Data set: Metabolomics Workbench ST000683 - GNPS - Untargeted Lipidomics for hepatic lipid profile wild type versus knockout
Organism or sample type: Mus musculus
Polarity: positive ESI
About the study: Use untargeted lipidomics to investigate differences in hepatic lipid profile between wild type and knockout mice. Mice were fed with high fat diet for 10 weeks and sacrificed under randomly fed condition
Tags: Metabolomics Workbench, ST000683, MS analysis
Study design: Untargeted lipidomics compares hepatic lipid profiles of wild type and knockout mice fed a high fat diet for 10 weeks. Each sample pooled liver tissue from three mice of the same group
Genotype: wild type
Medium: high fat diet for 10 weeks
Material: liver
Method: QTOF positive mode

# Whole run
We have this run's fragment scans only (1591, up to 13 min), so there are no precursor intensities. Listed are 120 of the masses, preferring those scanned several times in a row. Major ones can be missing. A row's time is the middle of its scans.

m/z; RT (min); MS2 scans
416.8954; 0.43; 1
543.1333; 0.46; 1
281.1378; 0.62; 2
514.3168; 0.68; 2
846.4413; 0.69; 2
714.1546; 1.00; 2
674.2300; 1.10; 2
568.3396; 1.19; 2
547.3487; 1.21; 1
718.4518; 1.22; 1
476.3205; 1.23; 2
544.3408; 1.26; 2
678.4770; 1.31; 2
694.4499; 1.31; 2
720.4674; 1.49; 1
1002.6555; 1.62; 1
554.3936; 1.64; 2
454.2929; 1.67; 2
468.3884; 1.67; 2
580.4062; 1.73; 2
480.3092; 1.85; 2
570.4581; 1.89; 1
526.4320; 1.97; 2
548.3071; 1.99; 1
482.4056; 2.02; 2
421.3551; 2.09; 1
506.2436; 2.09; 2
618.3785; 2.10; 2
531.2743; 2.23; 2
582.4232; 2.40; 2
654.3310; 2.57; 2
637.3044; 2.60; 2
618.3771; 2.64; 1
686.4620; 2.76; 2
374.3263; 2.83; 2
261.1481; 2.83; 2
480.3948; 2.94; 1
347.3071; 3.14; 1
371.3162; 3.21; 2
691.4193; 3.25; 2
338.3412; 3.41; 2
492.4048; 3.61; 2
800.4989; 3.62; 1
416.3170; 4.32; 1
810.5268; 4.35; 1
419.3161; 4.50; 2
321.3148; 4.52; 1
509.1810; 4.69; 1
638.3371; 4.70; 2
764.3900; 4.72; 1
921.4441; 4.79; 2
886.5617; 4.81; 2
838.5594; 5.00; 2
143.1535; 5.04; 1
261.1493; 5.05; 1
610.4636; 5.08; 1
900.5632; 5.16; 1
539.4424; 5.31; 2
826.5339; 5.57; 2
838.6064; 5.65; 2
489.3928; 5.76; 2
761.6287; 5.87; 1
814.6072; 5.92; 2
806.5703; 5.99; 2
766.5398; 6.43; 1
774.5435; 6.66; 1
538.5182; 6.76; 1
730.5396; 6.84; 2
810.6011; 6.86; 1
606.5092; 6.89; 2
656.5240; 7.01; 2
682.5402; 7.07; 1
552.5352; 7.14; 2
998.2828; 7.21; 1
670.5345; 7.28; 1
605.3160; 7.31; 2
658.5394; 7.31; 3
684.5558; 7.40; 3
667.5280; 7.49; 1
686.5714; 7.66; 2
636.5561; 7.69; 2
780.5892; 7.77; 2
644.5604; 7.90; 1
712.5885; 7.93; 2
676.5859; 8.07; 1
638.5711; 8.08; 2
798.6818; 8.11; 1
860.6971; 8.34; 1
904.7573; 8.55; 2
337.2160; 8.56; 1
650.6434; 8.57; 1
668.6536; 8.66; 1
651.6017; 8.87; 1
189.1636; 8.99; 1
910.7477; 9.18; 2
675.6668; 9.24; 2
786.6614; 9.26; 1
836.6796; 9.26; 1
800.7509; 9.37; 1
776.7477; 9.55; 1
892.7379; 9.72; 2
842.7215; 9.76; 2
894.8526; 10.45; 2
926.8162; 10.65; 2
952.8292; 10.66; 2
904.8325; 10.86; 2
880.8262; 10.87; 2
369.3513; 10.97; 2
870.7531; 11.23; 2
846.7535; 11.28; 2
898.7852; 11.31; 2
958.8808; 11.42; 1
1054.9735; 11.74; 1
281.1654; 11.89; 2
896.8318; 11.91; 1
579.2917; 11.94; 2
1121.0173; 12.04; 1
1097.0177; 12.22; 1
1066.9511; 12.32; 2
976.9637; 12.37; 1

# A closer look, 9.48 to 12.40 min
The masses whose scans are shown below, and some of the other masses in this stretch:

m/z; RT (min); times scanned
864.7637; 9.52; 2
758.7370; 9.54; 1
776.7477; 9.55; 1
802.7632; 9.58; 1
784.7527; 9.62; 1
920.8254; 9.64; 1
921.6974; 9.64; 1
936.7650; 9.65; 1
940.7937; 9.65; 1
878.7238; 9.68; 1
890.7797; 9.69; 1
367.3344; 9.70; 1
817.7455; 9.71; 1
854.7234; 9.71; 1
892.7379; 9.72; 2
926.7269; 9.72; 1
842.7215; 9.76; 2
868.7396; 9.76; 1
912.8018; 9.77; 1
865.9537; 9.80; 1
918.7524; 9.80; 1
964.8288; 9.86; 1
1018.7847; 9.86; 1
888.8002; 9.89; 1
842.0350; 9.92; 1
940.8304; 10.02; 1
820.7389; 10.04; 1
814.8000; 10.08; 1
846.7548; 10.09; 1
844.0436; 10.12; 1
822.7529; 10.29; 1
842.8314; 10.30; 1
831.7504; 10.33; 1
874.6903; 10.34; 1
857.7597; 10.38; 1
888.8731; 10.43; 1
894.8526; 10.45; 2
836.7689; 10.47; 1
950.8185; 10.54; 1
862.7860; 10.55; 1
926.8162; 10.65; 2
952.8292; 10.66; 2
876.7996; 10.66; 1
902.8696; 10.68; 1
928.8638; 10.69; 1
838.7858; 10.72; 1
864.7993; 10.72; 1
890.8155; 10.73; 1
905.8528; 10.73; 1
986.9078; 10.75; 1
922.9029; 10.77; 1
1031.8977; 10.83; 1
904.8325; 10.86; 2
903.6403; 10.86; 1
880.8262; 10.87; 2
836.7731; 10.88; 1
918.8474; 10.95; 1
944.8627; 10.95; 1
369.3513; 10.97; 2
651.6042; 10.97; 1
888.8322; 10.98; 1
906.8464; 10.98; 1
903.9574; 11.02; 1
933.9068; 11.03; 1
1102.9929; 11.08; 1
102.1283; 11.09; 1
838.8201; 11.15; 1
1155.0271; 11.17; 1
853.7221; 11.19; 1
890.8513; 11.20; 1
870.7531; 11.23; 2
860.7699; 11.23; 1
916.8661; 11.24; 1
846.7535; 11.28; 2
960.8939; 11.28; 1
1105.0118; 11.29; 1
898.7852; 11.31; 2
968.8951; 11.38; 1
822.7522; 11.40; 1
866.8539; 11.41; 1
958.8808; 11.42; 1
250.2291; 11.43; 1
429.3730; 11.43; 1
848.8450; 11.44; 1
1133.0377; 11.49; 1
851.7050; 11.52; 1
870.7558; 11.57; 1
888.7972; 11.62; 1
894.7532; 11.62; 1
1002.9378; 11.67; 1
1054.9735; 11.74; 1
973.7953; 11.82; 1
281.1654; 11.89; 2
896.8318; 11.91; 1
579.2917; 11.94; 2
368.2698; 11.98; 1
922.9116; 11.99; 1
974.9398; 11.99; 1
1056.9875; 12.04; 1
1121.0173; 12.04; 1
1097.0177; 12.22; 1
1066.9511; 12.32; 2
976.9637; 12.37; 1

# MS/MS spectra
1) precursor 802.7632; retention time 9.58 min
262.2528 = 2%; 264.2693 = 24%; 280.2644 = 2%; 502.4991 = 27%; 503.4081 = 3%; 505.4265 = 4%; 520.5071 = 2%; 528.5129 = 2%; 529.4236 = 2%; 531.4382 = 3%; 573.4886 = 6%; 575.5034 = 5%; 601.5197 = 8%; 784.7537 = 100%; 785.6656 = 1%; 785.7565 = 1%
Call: Tentatively CCCCCCCCC=CCCCCCCCC(=O)OCC(NC(=O)CCCCCCCCCCCCCCC)C(O)C=CCCCCCCCCCCCCC or a related isomer (C52H99NO4, [M+H]+). (p = 0.52).
Assigned peaks:
- 264.2693 C18H34N+
- 502.4991 C34H64NO+
- 575.5034 C37H67O4+
- 784.7537 C52H98NO3+ loss of H2O

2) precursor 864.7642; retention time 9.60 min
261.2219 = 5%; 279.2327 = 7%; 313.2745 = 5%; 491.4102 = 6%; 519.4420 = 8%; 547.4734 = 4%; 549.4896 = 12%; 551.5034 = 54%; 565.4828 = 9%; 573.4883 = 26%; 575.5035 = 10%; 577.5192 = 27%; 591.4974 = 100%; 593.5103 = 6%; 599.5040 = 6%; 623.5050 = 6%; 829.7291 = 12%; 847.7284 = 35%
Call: Best ion formula, uncertain: C53H102NO7+.
Assigned peaks:
- 261.2219 C18H29O+
- 279.2327 C18H31O2+
- 313.2745 C19H37O3+
- 491.4102 C31H55O4+
- 519.4420 C33H59O4+
- 547.4734 C35H63O4+
- 549.4896 C35H65O4+
- 551.5034 C35H67O4+
- 565.4828 C35H65O5+
- 575.5035 C37H67O4+
- 577.5192 C37H69O4+
- 591.4974 C37H67O5+
- 593.5103 C37H69O5+
- 829.7291 C53H97O6+ loss of H2O + NH3

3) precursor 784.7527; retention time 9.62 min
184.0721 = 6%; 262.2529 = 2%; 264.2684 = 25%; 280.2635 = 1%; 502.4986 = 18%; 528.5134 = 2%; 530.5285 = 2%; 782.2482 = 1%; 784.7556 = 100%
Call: Comes out with scan 1, and the two masses fit one molecule, C52H99NO4, as [M+H]+ there and [M+H-H2O]+ here. So this ion is probably C52H98NO3+.
Assigned peaks:
- 262.2529 C18H32N+
- 264.2684 C18H34N+
- 280.2635 C18H34NO+
- 502.4986 C34H64NO+
- 528.5134 C36H66NO+
- 530.5285 C36H68NO+
- 784.7556 C52H98NO3+ precursor

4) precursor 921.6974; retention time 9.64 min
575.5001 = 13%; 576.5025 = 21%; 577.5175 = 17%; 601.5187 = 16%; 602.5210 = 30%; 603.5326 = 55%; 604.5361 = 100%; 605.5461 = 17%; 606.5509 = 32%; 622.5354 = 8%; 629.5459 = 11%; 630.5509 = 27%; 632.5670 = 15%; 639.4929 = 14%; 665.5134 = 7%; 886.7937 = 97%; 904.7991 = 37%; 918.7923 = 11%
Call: Composition C59H94NaO6+; not identified further. This ion alone may not settle the call.

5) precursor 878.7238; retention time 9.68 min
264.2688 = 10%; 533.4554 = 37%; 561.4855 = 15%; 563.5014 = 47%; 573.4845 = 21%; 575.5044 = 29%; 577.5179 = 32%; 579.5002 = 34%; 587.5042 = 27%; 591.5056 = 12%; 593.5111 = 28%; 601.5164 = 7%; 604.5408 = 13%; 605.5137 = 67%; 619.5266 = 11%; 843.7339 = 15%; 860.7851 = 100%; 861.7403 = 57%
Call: Best ion formula, uncertain: C56H96NO6+. (p = 0.60).
Assigned peaks:
- 264.2688 C18H34N+
- 533.4554 C34H61O4+
- 561.4855 C36H65O4+
- 563.5014 C36H67O4+
- 573.4845 C37H65O4+
- 575.5044 C37H67O4+
- 577.5179 C37H69O4+
- 579.5002 C36H67O5+
- 587.5042 C38H67O4+
- 593.5111 C37H69O5+
- 601.5164 C39H69O4+
- 604.5408 C39H72O4+•
- 605.5137 C38H69O5+
- 619.5266 C39H71O5+

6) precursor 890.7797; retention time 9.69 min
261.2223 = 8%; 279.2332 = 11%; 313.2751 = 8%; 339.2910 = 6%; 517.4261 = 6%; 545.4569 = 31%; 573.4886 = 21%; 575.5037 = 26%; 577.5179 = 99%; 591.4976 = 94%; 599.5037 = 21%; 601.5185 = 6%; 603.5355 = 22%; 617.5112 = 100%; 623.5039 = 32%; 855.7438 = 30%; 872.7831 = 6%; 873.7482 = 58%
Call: Best ion formula, uncertain: C55H104NO7+.
Assigned peaks:
- 261.2223 C18H29O+
- 279.2332 C18H31O2+
- 313.2751 C19H37O3+
- 339.2910 C21H39O3+
- 517.4261 C33H57O4+
- 545.4569 C35H61O4+
- 573.4886 C37H65O4+
- 575.5037 C37H67O4+
- 577.5179 C37H69O4+
- 591.4976 C37H67O5+
- 601.5185 C39H69O4+
- 603.5355 C39H71O4+
- 617.5112 C39H69O5+
- 855.7438 C55H99O6+ loss of H2O + NH3

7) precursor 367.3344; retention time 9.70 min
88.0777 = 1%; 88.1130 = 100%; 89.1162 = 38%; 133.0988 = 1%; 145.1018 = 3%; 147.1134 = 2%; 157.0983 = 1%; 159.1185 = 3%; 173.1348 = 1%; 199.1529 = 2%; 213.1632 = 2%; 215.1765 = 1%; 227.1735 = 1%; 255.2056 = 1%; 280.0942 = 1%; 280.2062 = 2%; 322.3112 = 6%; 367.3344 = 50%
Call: Composition C27H43+; not identified further. May be an in-source fragment. Much of the strong signal is not assigned to this ion.

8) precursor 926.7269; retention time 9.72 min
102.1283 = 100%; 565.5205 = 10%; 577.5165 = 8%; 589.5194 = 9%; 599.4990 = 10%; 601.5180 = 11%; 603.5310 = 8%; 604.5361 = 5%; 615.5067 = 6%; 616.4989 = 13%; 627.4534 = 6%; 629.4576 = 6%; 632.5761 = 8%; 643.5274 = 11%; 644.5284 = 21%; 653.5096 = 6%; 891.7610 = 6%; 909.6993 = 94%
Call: Precursor loses NH3 to 909.6993. By mass alone: 102.1283 C6H16N+.

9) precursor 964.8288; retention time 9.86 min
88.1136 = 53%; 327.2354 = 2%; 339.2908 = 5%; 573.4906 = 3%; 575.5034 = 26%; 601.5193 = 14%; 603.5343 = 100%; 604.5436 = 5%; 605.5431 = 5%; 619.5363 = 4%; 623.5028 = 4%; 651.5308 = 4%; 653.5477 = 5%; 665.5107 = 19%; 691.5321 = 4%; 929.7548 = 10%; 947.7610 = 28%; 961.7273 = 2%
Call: Best ion formula, uncertain: C62H110NO6+. (p = 0.59).
Assigned peaks:
- 339.2908 C21H39O3+
- 575.5034 C37H67O4+
- 601.5193 C39H69O4+
- 603.5343 C39H71O4+
- 604.5436 C42H70NO+
- 623.5028 C41H67O4+
- 653.5477 C43H73O4+
- 665.5107 C43H69O5+

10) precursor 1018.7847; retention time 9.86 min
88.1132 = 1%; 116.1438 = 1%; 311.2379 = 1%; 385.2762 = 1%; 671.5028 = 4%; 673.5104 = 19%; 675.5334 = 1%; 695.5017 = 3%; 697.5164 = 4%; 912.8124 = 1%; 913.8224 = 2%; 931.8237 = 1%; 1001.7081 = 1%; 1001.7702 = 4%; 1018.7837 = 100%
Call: Best ion formula, uncertain: C67H104NO6+. (p = 0.87). Class: Glycerolipids.
Assigned peaks:
- 671.5028 C45H67O4+
- 673.5104 C44H67NO4+•
- 675.5334 C45H71O4+
- 695.5017 C47H67O4+
- 697.5164 C47H69O4+
- 1018.7837 C67H104NO6+ precursor

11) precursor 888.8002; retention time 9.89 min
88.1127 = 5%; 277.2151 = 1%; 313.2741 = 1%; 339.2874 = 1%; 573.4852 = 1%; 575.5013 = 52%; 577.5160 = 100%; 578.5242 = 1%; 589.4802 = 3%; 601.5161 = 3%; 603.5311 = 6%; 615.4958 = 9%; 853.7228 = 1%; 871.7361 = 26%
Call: Level 3: TG 53:3 | C56H102O6 | [M+NH4]+.
Assigned peaks:
- 88.1127 C5H14N+
- 575.5013 C37H67O4+
- 577.5160 C37H69O4+
- 603.5311 C39H71O4+

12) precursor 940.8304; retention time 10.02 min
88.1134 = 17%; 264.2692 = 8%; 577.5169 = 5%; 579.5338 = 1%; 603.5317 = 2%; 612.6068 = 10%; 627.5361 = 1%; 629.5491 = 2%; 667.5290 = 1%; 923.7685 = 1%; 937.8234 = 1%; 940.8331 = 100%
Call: Best ion formula, uncertain: C60H110NO6+. (p = 0.70).
Assigned peaks:
- 264.2692 C18H34N+
- 577.5169 C37H69O4+
- 603.5317 C39H71O4+
- 612.6068 C42H78NO+
- 629.5491 C41H73O4+
- 940.8331 C60H110NO6+ precursor

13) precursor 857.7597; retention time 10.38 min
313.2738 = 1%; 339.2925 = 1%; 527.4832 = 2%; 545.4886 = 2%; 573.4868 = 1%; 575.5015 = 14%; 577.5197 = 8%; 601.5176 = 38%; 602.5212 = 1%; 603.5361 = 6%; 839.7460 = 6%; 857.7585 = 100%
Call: Best ion formula, uncertain: C55H101O6+.
Assigned peaks:
- 527.4832 C36H63O2+
- 575.5015 C37H67O4+
- 577.5197 C37H69O4+
- 601.5176 C39H69O4+
- 603.5361 C39H71O4+
- 839.7460 C55H99O5+ loss of H2O
- 857.7585 C55H101O6+ precursor

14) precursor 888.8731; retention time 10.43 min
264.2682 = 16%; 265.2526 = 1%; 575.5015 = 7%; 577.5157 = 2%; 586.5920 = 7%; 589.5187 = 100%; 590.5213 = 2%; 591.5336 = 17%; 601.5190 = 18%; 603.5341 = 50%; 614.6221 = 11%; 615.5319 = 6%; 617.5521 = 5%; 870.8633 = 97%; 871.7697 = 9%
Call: Best ion formula, uncertain: C58H114NO4+.

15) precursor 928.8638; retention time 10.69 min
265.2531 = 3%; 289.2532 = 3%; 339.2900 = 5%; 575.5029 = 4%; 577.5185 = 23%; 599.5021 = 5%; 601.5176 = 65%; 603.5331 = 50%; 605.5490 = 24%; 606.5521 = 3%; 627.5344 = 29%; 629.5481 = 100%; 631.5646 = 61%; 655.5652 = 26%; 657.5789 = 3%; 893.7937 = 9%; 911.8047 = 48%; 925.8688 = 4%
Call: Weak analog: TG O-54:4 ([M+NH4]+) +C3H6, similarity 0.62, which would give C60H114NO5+.

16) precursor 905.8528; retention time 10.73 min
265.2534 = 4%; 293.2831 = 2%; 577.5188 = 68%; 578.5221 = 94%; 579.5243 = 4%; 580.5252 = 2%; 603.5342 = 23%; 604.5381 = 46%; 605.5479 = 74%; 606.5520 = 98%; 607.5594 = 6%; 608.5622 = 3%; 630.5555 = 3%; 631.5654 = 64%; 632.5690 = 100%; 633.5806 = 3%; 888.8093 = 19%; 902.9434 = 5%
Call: Best ion formula, uncertain: C58H113O6+.

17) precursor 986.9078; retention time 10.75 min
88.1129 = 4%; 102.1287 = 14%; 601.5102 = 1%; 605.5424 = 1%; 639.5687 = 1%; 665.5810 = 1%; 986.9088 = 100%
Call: Best ion formula, uncertain: C63H120NO6+. This scan alone may not settle the call. (p = 0.77)

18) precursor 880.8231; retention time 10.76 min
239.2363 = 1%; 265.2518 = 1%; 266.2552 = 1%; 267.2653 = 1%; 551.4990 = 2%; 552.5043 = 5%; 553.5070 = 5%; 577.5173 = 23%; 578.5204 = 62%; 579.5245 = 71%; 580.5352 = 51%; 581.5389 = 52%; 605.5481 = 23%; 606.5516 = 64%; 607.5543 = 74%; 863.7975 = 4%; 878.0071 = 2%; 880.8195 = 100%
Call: Composition C55H108NO6+; not identified further. (p = 0.98) Class: Glycerolipids. The selected precursor is its M+2 isotope peak.

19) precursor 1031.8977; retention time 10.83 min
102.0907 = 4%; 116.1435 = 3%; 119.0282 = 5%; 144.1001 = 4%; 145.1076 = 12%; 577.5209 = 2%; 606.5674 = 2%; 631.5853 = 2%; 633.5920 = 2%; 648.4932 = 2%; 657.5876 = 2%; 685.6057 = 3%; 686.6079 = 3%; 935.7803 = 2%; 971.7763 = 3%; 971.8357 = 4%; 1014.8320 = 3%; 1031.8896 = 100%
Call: By mass alone: 145.1076 C5H13N4O+, 116.1435 C7H18N+.

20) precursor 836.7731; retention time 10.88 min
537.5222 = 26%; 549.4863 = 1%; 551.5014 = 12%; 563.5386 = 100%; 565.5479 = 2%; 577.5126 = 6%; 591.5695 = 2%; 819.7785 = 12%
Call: C52H102NO6+; most likely C52H98O6 as [M+NH4]+. No structure assigned. (p = 0.88). Class: Glycerolipids.
Assigned peaks:
- 537.5222 C35H69O3+
- 551.5014 C35H67O4+
- 563.5386 C37H71O3+

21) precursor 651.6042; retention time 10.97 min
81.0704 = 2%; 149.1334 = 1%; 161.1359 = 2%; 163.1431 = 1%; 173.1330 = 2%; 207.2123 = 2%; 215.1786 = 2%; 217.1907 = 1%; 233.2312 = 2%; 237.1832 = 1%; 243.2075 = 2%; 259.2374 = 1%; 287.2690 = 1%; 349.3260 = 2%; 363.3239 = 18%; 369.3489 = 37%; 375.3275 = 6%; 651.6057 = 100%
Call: Formula candidates: C40H79N2O4+, score 0.28. By mass alone: 173.1330 C13H17+, 81.0704 C6H9+.

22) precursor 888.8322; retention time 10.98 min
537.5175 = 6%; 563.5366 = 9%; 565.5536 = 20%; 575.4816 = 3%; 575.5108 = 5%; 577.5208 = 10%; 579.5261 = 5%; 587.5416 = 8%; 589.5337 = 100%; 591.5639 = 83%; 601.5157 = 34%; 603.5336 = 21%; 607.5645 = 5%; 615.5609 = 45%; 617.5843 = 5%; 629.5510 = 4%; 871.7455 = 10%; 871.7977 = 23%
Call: Composition C57H110NO5+; not identified further. This scan alone may not settle the call.

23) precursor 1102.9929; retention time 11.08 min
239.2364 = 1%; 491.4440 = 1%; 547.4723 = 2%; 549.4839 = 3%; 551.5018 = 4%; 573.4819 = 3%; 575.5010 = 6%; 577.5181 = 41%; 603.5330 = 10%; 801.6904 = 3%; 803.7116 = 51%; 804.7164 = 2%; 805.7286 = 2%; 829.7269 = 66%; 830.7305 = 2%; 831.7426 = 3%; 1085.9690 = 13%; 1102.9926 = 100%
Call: Best ion formula, uncertain: C69H132NO8+. (p = 0.67).
Assigned peaks:
- 803.7116 C51H95O6+
- 829.7269 C53H97O6+
- 1085.9690 C69H129O8+ loss of NH3
- 1102.9926 C69H132NO8+ precursor

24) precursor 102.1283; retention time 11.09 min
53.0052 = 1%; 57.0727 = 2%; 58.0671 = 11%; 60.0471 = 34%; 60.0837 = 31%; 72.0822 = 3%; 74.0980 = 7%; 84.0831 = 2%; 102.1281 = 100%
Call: Best ion formula, uncertain: C6H16N+. May be an in-source fragment.

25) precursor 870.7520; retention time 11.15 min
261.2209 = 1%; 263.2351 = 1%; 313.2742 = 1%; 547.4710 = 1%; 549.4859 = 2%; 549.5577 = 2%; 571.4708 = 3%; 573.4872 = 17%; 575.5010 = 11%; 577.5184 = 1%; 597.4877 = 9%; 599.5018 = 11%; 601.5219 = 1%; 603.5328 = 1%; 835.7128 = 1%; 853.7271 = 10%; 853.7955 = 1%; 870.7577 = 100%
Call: Level 3: TG 52:5 | C55H96O6 | [M+NH4]+.
Assigned peaks:
- 261.2209 C18H29O+
- 549.4859 C35H65O4+
- 549.5577 C37H73O2+
- 571.4708 C37H63O4+
- 573.4872 C37H65O4+
- 575.5010 C37H67O4+
- 577.5184 C37H69O4+
- 597.4877 C39H65O4+
- 599.5018 C39H67O4+
- 601.5219 C39H69O4+
- 835.7128 C55H95O5+ loss of H2O + NH3
- 853.7271 C55H97O6+ loss of NH3
- 870.7577 C55H100NO6+ precursor

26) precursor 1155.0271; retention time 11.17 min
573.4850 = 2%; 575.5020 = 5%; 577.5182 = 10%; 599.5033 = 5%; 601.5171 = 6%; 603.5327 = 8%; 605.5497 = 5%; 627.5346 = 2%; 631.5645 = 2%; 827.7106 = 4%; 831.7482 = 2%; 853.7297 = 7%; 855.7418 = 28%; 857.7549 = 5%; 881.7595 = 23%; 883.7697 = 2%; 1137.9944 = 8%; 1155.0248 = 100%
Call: C73H136NO8+; most likely C73H132O8 as [M+NH4]+. No structure assigned. (p = 0.97). Class: Glycerolipids.
Possible structures for C73H132O8 [M+NH4]+ (probability):
- CCCCCC=CCC=CCCCCCCCC(=O)OCC(COC(=O)CCCCCCCC=CCC=CCCCCC)OC(=O)CCCCCCCC(CCCCCCCCC)OC(=O)CCCCCCCCCCCCCCC (0.22)
- CCCCCC=CCC=CCCCCCCCC(=O)OCC(COC(=O)CCCCCCCC=CCC=CCCCCC)OC(=O)CCCCCC(CCCCCCCCCCC)OC(=O)CCCCCCCCCCCCCCC (0.18)
- CCCCCC=CCC=CCCCCCCCC(=O)OCC(COC(=O)CCCCCCCC=CCC=CCCCCC)OC(=O)CCCC(CCCCCCCCCCCCC)OC(=O)CCCCCCCCCCCCCCC (0.13)
- none of these (0.47)
Assigned peaks:
- 827.7106 C53H95O6+
- 831.7482 C53H99O6+
- 853.7297 C55H97O6+
- 855.7418 C55H99O6+
- 857.7549 C55H101O6+
- 881.7595 C57H101O6+
- 883.7697 C57H103O6+
- 1137.9944 C73H133O8+ loss of NH3
- 1155.0248 C73H136NO8+ precursor

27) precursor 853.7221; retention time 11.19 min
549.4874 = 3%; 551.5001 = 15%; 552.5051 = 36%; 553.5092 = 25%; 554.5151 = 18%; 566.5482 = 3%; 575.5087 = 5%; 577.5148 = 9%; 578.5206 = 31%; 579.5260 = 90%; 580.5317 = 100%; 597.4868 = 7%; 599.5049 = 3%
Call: Elutes with scan 25, and together they fit one molecule, C55H96O6, as [M+NH4]+ there and [M+H]+ here. Without that clue: Composition C53H98NaO6+; not identified further. This ion alone may not settle the call.

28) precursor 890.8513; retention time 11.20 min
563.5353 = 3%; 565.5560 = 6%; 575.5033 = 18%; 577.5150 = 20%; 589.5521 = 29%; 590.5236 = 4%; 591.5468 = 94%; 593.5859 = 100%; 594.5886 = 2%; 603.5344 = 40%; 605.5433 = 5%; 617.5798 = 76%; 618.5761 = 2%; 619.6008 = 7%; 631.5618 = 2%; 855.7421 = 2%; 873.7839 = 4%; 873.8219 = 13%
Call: Composition C57H112NO5+; not identified further. This scan alone may not settle the call.

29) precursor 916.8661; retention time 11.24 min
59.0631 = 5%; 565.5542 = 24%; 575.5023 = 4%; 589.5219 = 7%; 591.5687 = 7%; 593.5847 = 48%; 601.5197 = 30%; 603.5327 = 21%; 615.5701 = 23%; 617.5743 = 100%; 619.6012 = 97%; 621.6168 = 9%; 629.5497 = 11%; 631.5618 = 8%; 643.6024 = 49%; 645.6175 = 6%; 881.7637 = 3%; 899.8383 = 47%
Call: Best ion formula, uncertain: C59H114NO5+. (p = 0.81). Class: Glycerolipids.
Assigned peaks:
- 565.5542 C37H73O3+
- 589.5219 C38H69O4+
- 591.5687 C39H75O3+
- 593.5847 C39H77O3+
- 603.5327 C39H71O4+
- 615.5701 C41H75O3+
- 617.5743 C40H75NO3+•
- 619.6012 C41H79O3+
- 621.6168 C41H81O3+
- 643.6024 C43H79O3+
- 645.6175 C43H81O3+
- 899.8383 C59H111O5+ loss of NH3

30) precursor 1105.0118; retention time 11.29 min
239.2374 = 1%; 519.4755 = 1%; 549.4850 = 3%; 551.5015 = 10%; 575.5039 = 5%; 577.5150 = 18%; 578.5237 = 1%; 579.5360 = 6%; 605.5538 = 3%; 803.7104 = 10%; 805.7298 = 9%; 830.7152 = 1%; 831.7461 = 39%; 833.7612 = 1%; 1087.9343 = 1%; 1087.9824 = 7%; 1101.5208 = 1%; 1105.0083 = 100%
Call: [M+NH4]+ of C69H130O8: CCCCCCCCC=CCCCCCCCC(=O)OC(CCCCCCCCC)CCCCCC(=O)OCC(COC(=O)CCCCCCCCCCCCCCC)OC(=O)CCCCCCCCCCCCCCC, or an isomer much like it. (p = 0.95). Class: Glycerolipids.
Assigned peaks:
- 803.7104 C51H95O6+
- 805.7298 C51H97O6+
- 831.7461 C53H99O6+
- 1087.9824 C69H131O8+ loss of NH3
- 1105.0083 C69H134NO8+ precursor

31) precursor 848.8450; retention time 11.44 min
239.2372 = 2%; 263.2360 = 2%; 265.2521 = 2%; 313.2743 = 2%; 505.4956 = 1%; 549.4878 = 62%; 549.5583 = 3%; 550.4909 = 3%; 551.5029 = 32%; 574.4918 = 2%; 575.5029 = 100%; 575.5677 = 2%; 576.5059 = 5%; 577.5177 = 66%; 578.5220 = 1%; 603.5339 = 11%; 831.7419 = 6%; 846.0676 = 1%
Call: Best ion formula, uncertain: C55H110NO4+. This ion alone may not settle the call. Much of the strong signal is not assigned to this ion.

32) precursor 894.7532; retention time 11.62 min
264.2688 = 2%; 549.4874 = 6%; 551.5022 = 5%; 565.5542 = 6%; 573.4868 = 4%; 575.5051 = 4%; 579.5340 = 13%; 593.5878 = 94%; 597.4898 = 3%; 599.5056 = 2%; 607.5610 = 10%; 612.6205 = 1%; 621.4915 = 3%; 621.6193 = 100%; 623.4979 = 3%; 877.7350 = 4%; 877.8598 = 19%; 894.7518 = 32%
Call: Best ion formula, uncertain: C57H100NO6+.
Assigned peaks:
- 549.4874 C35H65O4+
- 551.5022 C35H67O4+
- 565.5542 C37H73O3+
- 575.5051 C37H67O4+
- 579.5340 C37H71O4+
- 593.5878 C39H77O3+
- 621.6193 C41H81O3+
- 894.7518 C57H100NO6+ precursor

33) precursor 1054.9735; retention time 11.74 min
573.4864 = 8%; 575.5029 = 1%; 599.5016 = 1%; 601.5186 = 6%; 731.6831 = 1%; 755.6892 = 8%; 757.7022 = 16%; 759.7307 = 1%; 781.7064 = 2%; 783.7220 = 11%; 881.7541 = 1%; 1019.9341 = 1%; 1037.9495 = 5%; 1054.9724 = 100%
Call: Best ion formula, uncertain: C68H128NO6+.
Assigned peaks:
- 599.5016 C39H67O4+
- 601.5186 C39H69O4+
- 755.6892 C50H91O4+
- 757.7022 C50H93O4+
- 781.7064 C52H93O4+
- 783.7220 C52H95O4+
- 1037.9495 C68H125O6+ loss of NH3
- 1054.9724 C68H128NO6+ precursor

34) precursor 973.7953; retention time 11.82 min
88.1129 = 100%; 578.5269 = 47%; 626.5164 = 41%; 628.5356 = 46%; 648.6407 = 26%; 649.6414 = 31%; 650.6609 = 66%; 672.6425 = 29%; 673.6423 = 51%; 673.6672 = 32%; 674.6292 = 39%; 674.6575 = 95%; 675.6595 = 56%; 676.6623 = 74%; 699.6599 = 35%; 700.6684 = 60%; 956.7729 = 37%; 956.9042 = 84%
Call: Precursor loses NH3 to 956.7729. By mass alone: 88.1129 C5H14N+.

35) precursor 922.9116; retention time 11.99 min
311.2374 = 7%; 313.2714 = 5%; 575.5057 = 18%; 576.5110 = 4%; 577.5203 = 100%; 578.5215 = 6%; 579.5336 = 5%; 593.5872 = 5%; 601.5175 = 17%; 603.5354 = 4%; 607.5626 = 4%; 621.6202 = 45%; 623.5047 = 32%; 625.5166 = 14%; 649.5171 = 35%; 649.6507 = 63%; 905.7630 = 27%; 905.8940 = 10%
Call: Best ion formula, uncertain: C59H120NO5+.

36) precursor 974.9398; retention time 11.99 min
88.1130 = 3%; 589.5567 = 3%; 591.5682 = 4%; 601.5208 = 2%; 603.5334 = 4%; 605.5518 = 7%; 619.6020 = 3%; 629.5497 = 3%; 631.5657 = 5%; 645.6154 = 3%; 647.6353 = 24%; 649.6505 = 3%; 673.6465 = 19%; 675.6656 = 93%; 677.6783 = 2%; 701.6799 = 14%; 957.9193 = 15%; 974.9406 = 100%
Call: Best ion formula, uncertain: C63H124NO5+.
Assigned peaks:
- 591.5682 C39H75O3+
- 605.5518 C39H73O4+
- 647.6353 C43H83O3+
- 673.6465 C45H85O3+
- 675.6656 C45H87O3+
- 701.6799 C47H89O3+
- 957.9193 C63H121O5+ loss of NH3
- 974.9406 C63H124NO5+ precursor

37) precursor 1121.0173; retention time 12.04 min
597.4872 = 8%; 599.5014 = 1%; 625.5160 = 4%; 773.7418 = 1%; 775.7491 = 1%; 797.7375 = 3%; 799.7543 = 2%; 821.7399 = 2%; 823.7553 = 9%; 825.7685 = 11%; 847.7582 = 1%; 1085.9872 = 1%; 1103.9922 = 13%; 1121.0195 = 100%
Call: C73H134NO6+; most likely C73H130O6 as [M+NH4]+. No structure assigned. (p = 0.83). Class: Glycerolipids.
Assigned peaks:
- 625.5160 C41H69O4+
- 797.7375 C53H97O4+
- 799.7543 C53H99O4+
- 821.7399 C55H97O4+
- 823.7553 C55H99O4+
- 825.7685 C55H101O4+
- 847.7582 C57H99O4+
- 1085.9872 C73H129O5+ loss of H2O + NH3
- 1103.9922 C73H131O6+ loss of NH3
- 1121.0195 C73H134NO6+ precursor

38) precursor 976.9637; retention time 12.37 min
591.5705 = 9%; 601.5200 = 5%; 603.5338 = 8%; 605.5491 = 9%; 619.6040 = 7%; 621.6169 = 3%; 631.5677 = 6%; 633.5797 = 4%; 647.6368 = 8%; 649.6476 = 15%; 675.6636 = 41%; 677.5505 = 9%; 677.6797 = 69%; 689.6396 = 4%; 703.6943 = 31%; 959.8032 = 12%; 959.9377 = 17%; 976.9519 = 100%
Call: Best ion formula, uncertain: C63H126NO5+.
Assigned peaks:
- 591.5705 C39H75O3+
- 619.6040 C41H79O3+
- 621.6169 C41H81O3+
- 647.6368 C43H83O3+
- 649.6476 C43H85O3+
- 675.6636 C45H87O3+
- 677.6797 C45H89O3+
- 703.6943 C47H91O3+
- 959.9377 C63H123O5+ loss of NH3
- 976.9519 C63H126NO5+ precursor

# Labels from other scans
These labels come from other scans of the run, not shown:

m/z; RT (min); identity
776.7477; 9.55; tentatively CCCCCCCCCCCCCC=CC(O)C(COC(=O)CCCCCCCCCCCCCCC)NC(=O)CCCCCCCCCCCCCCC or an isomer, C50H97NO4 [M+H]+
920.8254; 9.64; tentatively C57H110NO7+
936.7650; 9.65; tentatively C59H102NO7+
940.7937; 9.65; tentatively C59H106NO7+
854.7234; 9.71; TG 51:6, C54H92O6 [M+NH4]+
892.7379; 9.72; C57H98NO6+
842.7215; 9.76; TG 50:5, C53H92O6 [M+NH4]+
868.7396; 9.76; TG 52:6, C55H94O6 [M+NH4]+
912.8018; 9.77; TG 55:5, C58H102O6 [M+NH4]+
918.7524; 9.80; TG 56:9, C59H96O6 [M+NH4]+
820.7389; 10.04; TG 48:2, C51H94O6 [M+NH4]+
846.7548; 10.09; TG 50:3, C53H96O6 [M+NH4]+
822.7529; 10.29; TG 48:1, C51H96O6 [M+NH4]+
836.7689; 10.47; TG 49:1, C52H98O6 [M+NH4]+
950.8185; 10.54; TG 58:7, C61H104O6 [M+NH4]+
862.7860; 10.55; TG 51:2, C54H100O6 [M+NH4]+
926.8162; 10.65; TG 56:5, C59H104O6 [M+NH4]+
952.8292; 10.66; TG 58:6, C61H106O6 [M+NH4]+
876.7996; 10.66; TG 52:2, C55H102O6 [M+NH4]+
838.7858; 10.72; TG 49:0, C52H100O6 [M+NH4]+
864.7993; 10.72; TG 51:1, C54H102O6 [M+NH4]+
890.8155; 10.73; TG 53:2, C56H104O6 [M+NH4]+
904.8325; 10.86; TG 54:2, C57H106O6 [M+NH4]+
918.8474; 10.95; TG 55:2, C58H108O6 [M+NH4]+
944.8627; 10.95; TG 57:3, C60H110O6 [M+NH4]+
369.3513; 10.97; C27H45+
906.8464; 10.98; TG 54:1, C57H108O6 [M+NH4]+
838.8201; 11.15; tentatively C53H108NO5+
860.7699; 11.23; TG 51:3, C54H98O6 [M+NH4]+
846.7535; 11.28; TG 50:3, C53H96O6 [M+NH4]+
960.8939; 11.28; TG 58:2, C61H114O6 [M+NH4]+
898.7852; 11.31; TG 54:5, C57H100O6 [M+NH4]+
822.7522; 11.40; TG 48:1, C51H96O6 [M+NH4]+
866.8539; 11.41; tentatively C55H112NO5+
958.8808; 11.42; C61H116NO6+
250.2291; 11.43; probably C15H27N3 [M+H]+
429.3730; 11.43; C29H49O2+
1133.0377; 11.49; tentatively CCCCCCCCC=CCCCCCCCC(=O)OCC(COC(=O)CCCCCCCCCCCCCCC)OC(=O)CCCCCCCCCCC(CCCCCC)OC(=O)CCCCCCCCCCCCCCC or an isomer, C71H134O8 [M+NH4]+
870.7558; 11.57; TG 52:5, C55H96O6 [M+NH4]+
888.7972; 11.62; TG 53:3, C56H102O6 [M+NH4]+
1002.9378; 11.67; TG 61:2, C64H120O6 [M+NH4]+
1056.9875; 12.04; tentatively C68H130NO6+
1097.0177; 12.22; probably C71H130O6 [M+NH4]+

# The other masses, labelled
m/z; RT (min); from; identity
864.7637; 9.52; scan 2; tentatively C53H102NO7+
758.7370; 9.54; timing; probably [M+H-H2O]+ of the molecule that gives 776.7477 (C50H97NO4)
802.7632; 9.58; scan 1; tentatively CCCCCCCCC=CCCCCCCCC(=O)OCC(NC(=O)CCCCCCCCCCCCCCC)C(O)C=CCCCCCCCCCCCCC or an isomer, C52H99NO4 [M+H]+
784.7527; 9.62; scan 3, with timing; probably [M+H-H2O]+ of the molecule that gives 802.7632 (C52H99NO4)
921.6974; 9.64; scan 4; probably C59H94NaO6+
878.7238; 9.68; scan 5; tentatively C56H96NO6+
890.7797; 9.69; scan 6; tentatively C55H104NO7+
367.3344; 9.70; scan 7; probably C27H43+ (the spectrum may be mixed)
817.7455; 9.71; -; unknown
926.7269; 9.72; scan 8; unknown
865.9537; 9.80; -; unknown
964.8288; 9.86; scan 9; tentatively C62H110NO6+
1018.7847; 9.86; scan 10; tentatively C67H104NO6+
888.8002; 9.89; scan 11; TG 53:3, C56H102O6 [M+NH4]+
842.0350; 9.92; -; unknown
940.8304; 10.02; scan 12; tentatively C60H110NO6+
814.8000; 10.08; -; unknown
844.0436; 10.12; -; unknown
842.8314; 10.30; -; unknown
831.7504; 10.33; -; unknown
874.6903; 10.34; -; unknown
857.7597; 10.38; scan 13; tentatively C55H101O6+
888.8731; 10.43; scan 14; tentatively C58H114NO4+
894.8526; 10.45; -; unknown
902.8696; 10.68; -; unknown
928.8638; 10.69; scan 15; unknown
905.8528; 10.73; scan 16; tentatively C58H113O6+
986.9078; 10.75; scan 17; tentatively C63H120NO6+
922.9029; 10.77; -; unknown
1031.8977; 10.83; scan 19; unknown
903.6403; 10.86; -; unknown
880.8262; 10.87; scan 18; perhaps an isotope peak of C55H108NO6+
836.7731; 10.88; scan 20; probably C52H98O6 [M+NH4]+
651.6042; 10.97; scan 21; unknown
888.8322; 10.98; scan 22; probably C57H110NO5+
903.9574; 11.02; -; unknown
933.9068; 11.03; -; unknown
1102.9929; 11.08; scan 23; tentatively C69H132NO8+
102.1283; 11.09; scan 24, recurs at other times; tentatively C6H16N+ (perhaps background, or a peak's tail)
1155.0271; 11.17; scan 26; probably C73H132O8 [M+NH4]+
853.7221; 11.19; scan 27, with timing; probably C53H98NaO6+, though it may just be [M+H]+ of the molecule that gives 870.7531 (TG 52:5)
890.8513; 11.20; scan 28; probably C57H112NO5+
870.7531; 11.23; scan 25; TG 52:5, C55H96O6 [M+NH4]+
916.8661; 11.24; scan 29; tentatively C59H114NO5+
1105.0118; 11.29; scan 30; CCCCCCCCC=CCCCCCCCC(=O)OC(CCCCCCCCC)CCCCCC(=O)OCC(COC(=O)CCCCCCCCCCCCCCC)OC(=O)CCCCCCCCCCCCCCC or an isomer, C69H130O8 [M+NH4]+
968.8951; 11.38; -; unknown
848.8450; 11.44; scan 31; tentatively C55H110NO4+ (the spectrum may be mixed)
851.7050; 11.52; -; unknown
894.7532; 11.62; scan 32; tentatively C57H100NO6+
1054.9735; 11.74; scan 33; tentatively C68H128NO6+
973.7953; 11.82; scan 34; unknown
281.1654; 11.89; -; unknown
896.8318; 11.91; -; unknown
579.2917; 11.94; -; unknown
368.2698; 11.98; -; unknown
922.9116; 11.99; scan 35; tentatively C59H120NO5+
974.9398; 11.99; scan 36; tentatively C63H124NO5+
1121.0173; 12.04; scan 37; probably C73H130O6 [M+NH4]+
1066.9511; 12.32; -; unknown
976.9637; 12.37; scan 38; tentatively C63H126NO5+

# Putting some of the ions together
- At 9.55 min, 2 masses probably come from one molecule, tentatively CCCCCCCCCCCCCC=CC(O)C(COC(=O)CCCCCCCCCCCCCCC)NC(=O)CCCCCCCCCCCCCCC or an isomer (C50H97NO4): 776.7477 [M+H]+ and 758.7370 [M+H-H2O]+.
- At 9.58 min, 2 masses probably come from one molecule, tentatively CCCCCCCCC=CCCCCCCCC(=O)OCC(NC(=O)CCCCCCCCCCCCCCC)C(O)C=CCCCCCCCCCCCCC or an isomer (C52H99NO4): 802.7632 [M+H]+ and 784.7527 [M+H-H2O]+.